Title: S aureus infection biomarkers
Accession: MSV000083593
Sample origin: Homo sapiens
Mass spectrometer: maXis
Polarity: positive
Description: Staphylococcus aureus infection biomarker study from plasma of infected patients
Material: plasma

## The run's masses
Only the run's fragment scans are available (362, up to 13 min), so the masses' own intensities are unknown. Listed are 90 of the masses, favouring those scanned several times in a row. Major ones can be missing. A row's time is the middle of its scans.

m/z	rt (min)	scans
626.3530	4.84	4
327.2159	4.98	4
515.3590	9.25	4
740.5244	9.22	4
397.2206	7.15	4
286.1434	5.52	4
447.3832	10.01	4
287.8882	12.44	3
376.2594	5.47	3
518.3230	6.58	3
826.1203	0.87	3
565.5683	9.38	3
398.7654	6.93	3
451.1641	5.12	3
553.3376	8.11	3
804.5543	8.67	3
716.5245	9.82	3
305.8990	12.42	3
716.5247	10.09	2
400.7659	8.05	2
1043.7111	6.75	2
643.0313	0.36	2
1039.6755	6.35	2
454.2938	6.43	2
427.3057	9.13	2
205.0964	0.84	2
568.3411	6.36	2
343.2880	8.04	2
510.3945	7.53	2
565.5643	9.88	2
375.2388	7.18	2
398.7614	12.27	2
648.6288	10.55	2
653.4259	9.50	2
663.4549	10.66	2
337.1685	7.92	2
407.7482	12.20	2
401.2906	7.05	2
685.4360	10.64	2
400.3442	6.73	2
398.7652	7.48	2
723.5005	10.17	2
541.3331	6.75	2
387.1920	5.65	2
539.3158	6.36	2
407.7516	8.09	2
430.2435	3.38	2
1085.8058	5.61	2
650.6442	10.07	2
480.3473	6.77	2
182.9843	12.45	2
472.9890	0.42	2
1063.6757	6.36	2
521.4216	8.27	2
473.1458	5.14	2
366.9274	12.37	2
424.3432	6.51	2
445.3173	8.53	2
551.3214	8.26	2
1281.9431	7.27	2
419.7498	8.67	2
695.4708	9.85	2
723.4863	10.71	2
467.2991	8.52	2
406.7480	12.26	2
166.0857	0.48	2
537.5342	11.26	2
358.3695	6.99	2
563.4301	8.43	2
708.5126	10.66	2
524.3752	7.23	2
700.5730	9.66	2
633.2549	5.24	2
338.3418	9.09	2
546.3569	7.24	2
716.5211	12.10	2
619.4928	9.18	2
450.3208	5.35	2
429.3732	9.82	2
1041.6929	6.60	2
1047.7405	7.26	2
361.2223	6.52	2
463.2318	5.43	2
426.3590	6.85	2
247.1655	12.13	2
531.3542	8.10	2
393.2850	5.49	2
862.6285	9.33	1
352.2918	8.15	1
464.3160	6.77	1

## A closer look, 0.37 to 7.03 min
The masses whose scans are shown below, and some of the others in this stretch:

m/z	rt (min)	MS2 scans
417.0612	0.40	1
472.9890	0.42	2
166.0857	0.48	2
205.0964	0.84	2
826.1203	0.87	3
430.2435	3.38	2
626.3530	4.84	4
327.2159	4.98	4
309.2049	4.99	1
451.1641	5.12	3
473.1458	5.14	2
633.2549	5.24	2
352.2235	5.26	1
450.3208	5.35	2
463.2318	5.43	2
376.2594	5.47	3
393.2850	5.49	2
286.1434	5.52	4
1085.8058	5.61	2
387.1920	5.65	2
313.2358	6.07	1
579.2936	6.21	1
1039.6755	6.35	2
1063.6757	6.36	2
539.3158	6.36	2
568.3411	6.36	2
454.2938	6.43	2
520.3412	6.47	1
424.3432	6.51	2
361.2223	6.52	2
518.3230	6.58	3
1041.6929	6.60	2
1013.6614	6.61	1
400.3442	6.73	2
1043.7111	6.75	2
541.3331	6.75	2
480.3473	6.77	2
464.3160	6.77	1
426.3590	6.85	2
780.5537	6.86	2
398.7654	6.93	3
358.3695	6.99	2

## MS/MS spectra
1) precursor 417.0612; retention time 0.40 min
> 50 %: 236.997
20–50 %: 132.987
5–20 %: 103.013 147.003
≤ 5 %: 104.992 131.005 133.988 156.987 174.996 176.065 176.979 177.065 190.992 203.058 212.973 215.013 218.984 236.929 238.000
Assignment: Tentative formulas, best first: C15H17N2O10S+ 0.25. Losses from the precursor: C6H12O6 to 236.997.

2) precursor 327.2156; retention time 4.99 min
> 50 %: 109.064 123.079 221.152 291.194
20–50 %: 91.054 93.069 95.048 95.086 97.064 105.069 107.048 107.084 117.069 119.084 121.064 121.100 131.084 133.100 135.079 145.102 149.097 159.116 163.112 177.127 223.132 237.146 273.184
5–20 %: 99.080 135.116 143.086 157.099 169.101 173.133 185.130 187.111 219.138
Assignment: The ion is C18H31O5+. Confidence 0.97.
Peak assignments: 91.054 C7H7+; 93.069 C7H9+; 95.048 C6H7O+; 95.086 C7H11+; 97.064 C6H9O+; 99.080 C6H11O+; 105.069 C8H9+; 107.048 C7H7O+; 107.084 C8H11+; 109.064 C7H9O+; 117.069 C9H9+; 119.084 C9H11+; 121.064 C8H9O+; 121.100 C9H13+; 123.079 C8H11O+; 131.084 C10H11+; 133.100 C10H13+; 135.079 C9H11O+; 135.116 C10H15+; 143.086 C11H11+; 145.102 C11H13+; 149.097 C10H13O+; 157.099 C12H13+; 159.116 C12H15+; 163.112 C11H15O+; 169.101 C13H13+; 173.133 C13H17+; 177.127 C12H17O+; 221.152 C14H21O2+; 223.132 C13H19O3+; 237.146 C14H21O3+ (loss of C4H10O2); 273.184 C18H25O2+ (loss of 3 H2O); 291.194 C18H27O3+ (loss of 2 H2O)

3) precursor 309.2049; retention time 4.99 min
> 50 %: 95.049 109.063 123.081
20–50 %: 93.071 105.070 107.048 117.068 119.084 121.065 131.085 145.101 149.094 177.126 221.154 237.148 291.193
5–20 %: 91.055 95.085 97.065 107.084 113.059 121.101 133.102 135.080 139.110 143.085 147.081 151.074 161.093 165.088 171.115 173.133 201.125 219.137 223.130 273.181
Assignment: The ion is C18H29O4+. Confidence 1.00.
Peak assignments: 91.055 C7H7+; 93.071 C7H9+; 95.049 C6H7O+; 95.085 C7H11+; 97.065 C6H9O+; 105.070 C8H9+; 107.048 C7H7O+; 107.084 C8H11+; 109.063 C7H9O+; 113.059 C6H9O2+; 117.068 C9H9+; 119.084 C9H11+; 121.065 C8H9O+; 121.101 C9H13+; 123.081 C8H11O+; 131.085 C10H11+; 133.102 C10H13+; 135.080 C9H11O+; 139.110 C9H15O+; 143.085 C11H11+; 145.101 C11H13+; 147.081 C10H11O+; 149.094 C10H13O+; 151.074 C9H11O2+; 173.133 C13H17+; 177.126 C12H17O+; 219.137 C14H19O2+ (loss of C4H10O2); 221.154 C14H21O2+ (loss of C4H8O2); 223.130 C13H19O3+ (loss of C5H10O); 237.148 C14H21O3+ (loss of C4H8O); 273.181 C18H25O2+ (loss of 2 H2O); 291.193 C18H27O3+ (loss of H2O)

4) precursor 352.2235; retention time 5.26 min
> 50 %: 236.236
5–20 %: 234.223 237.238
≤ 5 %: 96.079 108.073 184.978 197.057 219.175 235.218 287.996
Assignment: Tentative formulas, best first: C18H30N3O4+ 0.45.

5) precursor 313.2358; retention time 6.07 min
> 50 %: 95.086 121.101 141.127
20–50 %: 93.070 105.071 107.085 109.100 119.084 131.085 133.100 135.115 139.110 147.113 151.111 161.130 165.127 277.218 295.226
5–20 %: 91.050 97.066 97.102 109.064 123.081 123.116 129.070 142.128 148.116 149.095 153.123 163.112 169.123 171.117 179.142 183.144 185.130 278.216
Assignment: The ion is C18H33O4+. Confidence 1.00.
Peak assignments: 93.070 C7H9+; 95.086 C7H11+; 97.102 C7H13+; 105.071 C8H9+; 107.085 C8H11+; 109.064 C7H9O+; 109.100 C8H13+; 119.084 C9H11+; 121.101 C9H13+; 123.081 C8H11O+; 123.116 C9H15+; 129.070 C10H9+; 131.085 C10H11+; 133.100 C10H13+; 135.115 C10H15+; 139.110 C9H15O+; 141.127 C9H17O+; 149.095 C10H13O+; 151.111 C10H15O+; 161.130 C12H17+; 163.112 C11H15O+; 165.127 C11H17O+; 169.123 C10H17O2+; 171.117 C13H15+; 179.142 C12H19O+; 277.218 C18H29O2+ (loss of 2 H2O); 295.226 C18H31O3+ (loss of H2O)

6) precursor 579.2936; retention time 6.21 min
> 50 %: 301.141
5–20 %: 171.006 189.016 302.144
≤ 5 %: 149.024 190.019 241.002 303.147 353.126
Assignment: Tentative composition C32H44NaO8+. A better scan would help confirm this. Confidence 0.88.

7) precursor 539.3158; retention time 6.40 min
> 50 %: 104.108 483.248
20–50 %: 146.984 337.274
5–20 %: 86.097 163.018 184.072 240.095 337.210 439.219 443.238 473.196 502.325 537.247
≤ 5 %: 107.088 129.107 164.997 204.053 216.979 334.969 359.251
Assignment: Tentative composition C27H48NaO9+. This ion alone may not settle the call. Some main peaks are unassigned, so the spectrum may be mixed.

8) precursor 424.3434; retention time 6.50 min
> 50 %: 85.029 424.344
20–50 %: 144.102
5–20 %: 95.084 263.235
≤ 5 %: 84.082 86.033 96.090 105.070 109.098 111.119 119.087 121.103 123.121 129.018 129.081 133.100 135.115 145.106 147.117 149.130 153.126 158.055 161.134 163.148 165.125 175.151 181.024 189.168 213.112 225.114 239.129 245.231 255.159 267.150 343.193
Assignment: Lipid CAR 18:2 (C25H46NO4, [M]+); chains and positions are not fixed. Confidence 0.91.
Peak assignments: 85.029 C4H5O2+; 95.084 C7H11+; 119.087 C9H11+; 129.018 C5H5O4+; 133.100 C10H13+; 144.102 C7H14NO2+; 163.148 C12H19+; 263.235 C18H31O+; 424.344 C25H46NO4+ precursor

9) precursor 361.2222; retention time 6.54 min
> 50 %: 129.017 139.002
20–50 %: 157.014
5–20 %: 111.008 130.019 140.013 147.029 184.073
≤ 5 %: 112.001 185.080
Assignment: Likely Tributyl citrate, CCCCOC(=O)CC(O)(CC(=O)OCCCC)C(=O)OCCCC (C18H32O7, [M+H]+). Confidence 0.78.
Peak assignments: 111.008 C5H3O3+; 129.017 C5H5O4+; 147.029 C5H7O5+; 157.014 C6H5O5+
Chance of each structure for C18H32O7 [M+H]+: Tributyl citrate, CCCCOC(=O)CC(O)(CC(=O)OCCCC)C(=O)OCCCC, p=0.78; dibutyl 2-(1-butylperoxyethenyl)-2-hydroxybutanedioate, C=C(OOCCCC)C(O)(CC(=O)OCCCC)C(=O)OCCCC, p=0.05; tris(2-methylpropyl) 2-hydroxypropane-1,2,3-tricarboxylate, CC(C)COC(=O)CC(O)(CC(=O)OCC(C)C)C(=O)OCC(C)C, p=0.04; none of these, p=0.13

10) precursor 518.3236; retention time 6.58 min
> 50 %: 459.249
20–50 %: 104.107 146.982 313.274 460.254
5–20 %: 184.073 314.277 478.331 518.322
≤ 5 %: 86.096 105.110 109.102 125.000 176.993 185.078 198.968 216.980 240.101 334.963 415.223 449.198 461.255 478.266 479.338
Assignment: [M+Na]+ of C24H50NO7P. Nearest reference: LPC 16:0; the fit is partial. Compound class: lysophosphatidylcholine.
Peak assignments: 86.096 C5H12N+; 104.107 C5H14NO+; 109.102 C8H13+; 313.274 C19H37O3+; 459.249 C21H41NaO7P+ (loss of C3H9N); 518.322 C24H50NNaO7P+ precursor

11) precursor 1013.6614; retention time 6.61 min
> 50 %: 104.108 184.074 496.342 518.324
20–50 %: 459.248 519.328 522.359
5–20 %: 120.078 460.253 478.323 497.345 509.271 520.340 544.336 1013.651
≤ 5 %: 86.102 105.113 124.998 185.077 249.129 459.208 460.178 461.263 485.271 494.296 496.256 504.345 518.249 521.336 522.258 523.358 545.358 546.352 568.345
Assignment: Elutes with scan 10, and together they fit one molecule, C24H50NO7P, as [M+Na]+ there and [2M+Na]+ here. That would make the ion C48H100N2NaO14P2+.
Peak assignments: 104.108 C5H14NO+; 1013.651 C48H100N2NaO14P2+ precursor

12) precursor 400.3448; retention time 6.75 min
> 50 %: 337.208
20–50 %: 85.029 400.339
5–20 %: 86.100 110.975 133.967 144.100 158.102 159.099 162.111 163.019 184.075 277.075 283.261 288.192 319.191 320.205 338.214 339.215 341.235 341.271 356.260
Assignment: The ion is C23H46NO4+. Some main peaks are unassigned, so the spectrum may be mixed.

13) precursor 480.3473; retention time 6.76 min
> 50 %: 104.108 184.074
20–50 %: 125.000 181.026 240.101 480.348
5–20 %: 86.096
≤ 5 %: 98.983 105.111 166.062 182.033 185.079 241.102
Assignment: The ion is C24H51NO6P+.

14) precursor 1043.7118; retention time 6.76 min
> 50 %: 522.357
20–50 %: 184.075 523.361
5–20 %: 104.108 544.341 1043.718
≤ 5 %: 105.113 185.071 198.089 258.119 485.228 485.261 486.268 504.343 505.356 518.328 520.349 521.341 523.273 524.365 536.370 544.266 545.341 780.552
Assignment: The ion is C52H105N2O14P2+. Some main peaks are unassigned, so the spectrum may be mixed.

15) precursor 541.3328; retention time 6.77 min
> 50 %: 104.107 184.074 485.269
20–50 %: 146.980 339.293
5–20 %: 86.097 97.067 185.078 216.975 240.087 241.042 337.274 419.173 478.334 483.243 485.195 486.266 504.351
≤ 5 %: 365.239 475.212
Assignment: Losses from the precursor: C4H8 to 485.269. Low-mass fragments fit 104.107 C5H14NO+, 86.097 C5H12N+. Commonly read as 104.107 (choline), though other structures fit.

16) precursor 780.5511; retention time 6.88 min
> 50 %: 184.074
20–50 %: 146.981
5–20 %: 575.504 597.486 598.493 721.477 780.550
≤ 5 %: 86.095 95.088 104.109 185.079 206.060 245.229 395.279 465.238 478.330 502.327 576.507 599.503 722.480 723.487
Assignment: Tentative composition C42H80NNaO8P+. Confidence 0.62. Likely class: Glycerophospholipids.
Peak assignments: 146.981 C2H5NaO4P+; 721.477 C39H71NaO8P+ (loss of C3H9N); 780.550 C42H80NNaO8P+ precursor

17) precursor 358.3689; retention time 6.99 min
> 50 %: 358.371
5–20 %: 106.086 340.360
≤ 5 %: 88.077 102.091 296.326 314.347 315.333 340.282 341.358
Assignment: The ion is C22H48NO2+. A better scan would help confirm this.

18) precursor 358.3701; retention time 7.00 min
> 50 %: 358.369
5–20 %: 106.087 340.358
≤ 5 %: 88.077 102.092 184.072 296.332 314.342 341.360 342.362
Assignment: Tentative composition C22H48NO2+. Confidence 0.89.
Peak assignments: 88.077 C4H10NO+; 102.092 C5H12NO+; 106.087 C4H12NO2+; 296.332 C20H42N+ (loss of C2H6O2); 314.342 C20H44NO+ (loss of C2H4O); 340.358 C22H46NO+ (loss of H2O); 358.369 C22H48NO2+ precursor
Chance of each structure for C22H47NO2 [M+H]+: Stearyldiethanolamine, CCCCCCCCCCCCCCCCCCN(CCO)CCO, p=0.11; none of these, p=0.89

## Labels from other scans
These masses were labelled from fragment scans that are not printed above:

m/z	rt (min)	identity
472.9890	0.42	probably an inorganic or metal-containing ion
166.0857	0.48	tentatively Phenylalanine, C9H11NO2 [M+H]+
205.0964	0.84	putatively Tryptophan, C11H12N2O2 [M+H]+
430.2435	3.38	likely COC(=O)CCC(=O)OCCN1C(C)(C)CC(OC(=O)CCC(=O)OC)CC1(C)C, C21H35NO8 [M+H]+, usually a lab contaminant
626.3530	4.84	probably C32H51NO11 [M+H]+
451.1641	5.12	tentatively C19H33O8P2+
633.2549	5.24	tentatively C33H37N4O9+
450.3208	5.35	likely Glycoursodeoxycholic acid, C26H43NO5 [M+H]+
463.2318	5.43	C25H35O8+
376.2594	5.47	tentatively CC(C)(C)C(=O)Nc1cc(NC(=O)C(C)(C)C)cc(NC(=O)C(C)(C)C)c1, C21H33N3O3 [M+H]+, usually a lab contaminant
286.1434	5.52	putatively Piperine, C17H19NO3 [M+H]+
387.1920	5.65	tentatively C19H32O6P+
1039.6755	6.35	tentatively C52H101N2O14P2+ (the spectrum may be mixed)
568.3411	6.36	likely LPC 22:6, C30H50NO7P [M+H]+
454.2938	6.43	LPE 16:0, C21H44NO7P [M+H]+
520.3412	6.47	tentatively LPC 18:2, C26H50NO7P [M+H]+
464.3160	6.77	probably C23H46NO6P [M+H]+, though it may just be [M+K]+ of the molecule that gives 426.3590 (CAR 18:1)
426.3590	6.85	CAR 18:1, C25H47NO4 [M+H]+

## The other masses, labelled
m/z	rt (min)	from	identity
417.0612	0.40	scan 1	not assigned
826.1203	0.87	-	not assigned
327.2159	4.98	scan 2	C18H31O5+
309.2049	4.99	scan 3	C18H29O4+
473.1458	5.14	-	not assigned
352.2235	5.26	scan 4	not assigned
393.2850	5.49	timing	probably [M+NH4]+ of the molecule that gives 376.2594 (C21H33N3O3), usually a lab contaminant
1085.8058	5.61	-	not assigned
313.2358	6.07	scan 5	C18H33O4+
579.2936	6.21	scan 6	tentatively C32H44NaO8+
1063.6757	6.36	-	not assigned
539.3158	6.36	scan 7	tentatively C27H48NaO9+ (the spectrum may be mixed)
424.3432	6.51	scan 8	CAR 18:2, C25H46NO4 [M]+
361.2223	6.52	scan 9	likely Tributyl citrate, C18H32O7 [M+H]+, usually a lab contaminant
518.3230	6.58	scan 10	tentatively LPC 16:0 or an isomer, C24H50NO7P [M+Na]+
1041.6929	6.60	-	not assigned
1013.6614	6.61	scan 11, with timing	probably [2M+Na]+ of the molecule that gives 518.3230 (tentatively LPC 16:0 or an isomer)
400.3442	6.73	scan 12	probably C23H46NO4+ (the spectrum may be mixed)
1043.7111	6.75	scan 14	probably C52H105N2O14P2+ (the spectrum may be mixed)
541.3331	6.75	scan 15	not assigned
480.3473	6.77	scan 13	probably C24H51NO6P+
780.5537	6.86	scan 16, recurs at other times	tentatively C42H80NNaO8P+ (perhaps background, or a peak's tail)
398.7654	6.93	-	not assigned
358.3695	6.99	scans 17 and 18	probably C22H48NO2+

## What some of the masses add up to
- At 5.47 min, 2 masses probably come from one molecule, tentatively CC(C)(C)C(=O)Nc1cc(NC(=O)C(C)(C)C)cc(NC(=O)C(C)(C)C)c1 (C21H33N3O3), usually a lab contaminant: 376.2594 [M+H]+ and 393.2850 [M+NH4]+.
- At 6.58 min, 2 masses probably come from one molecule, tentatively LPC 16:0 or an isomer (C24H50NO7P): 518.3230 [M+Na]+ and 1013.6614 [2M+Na]+.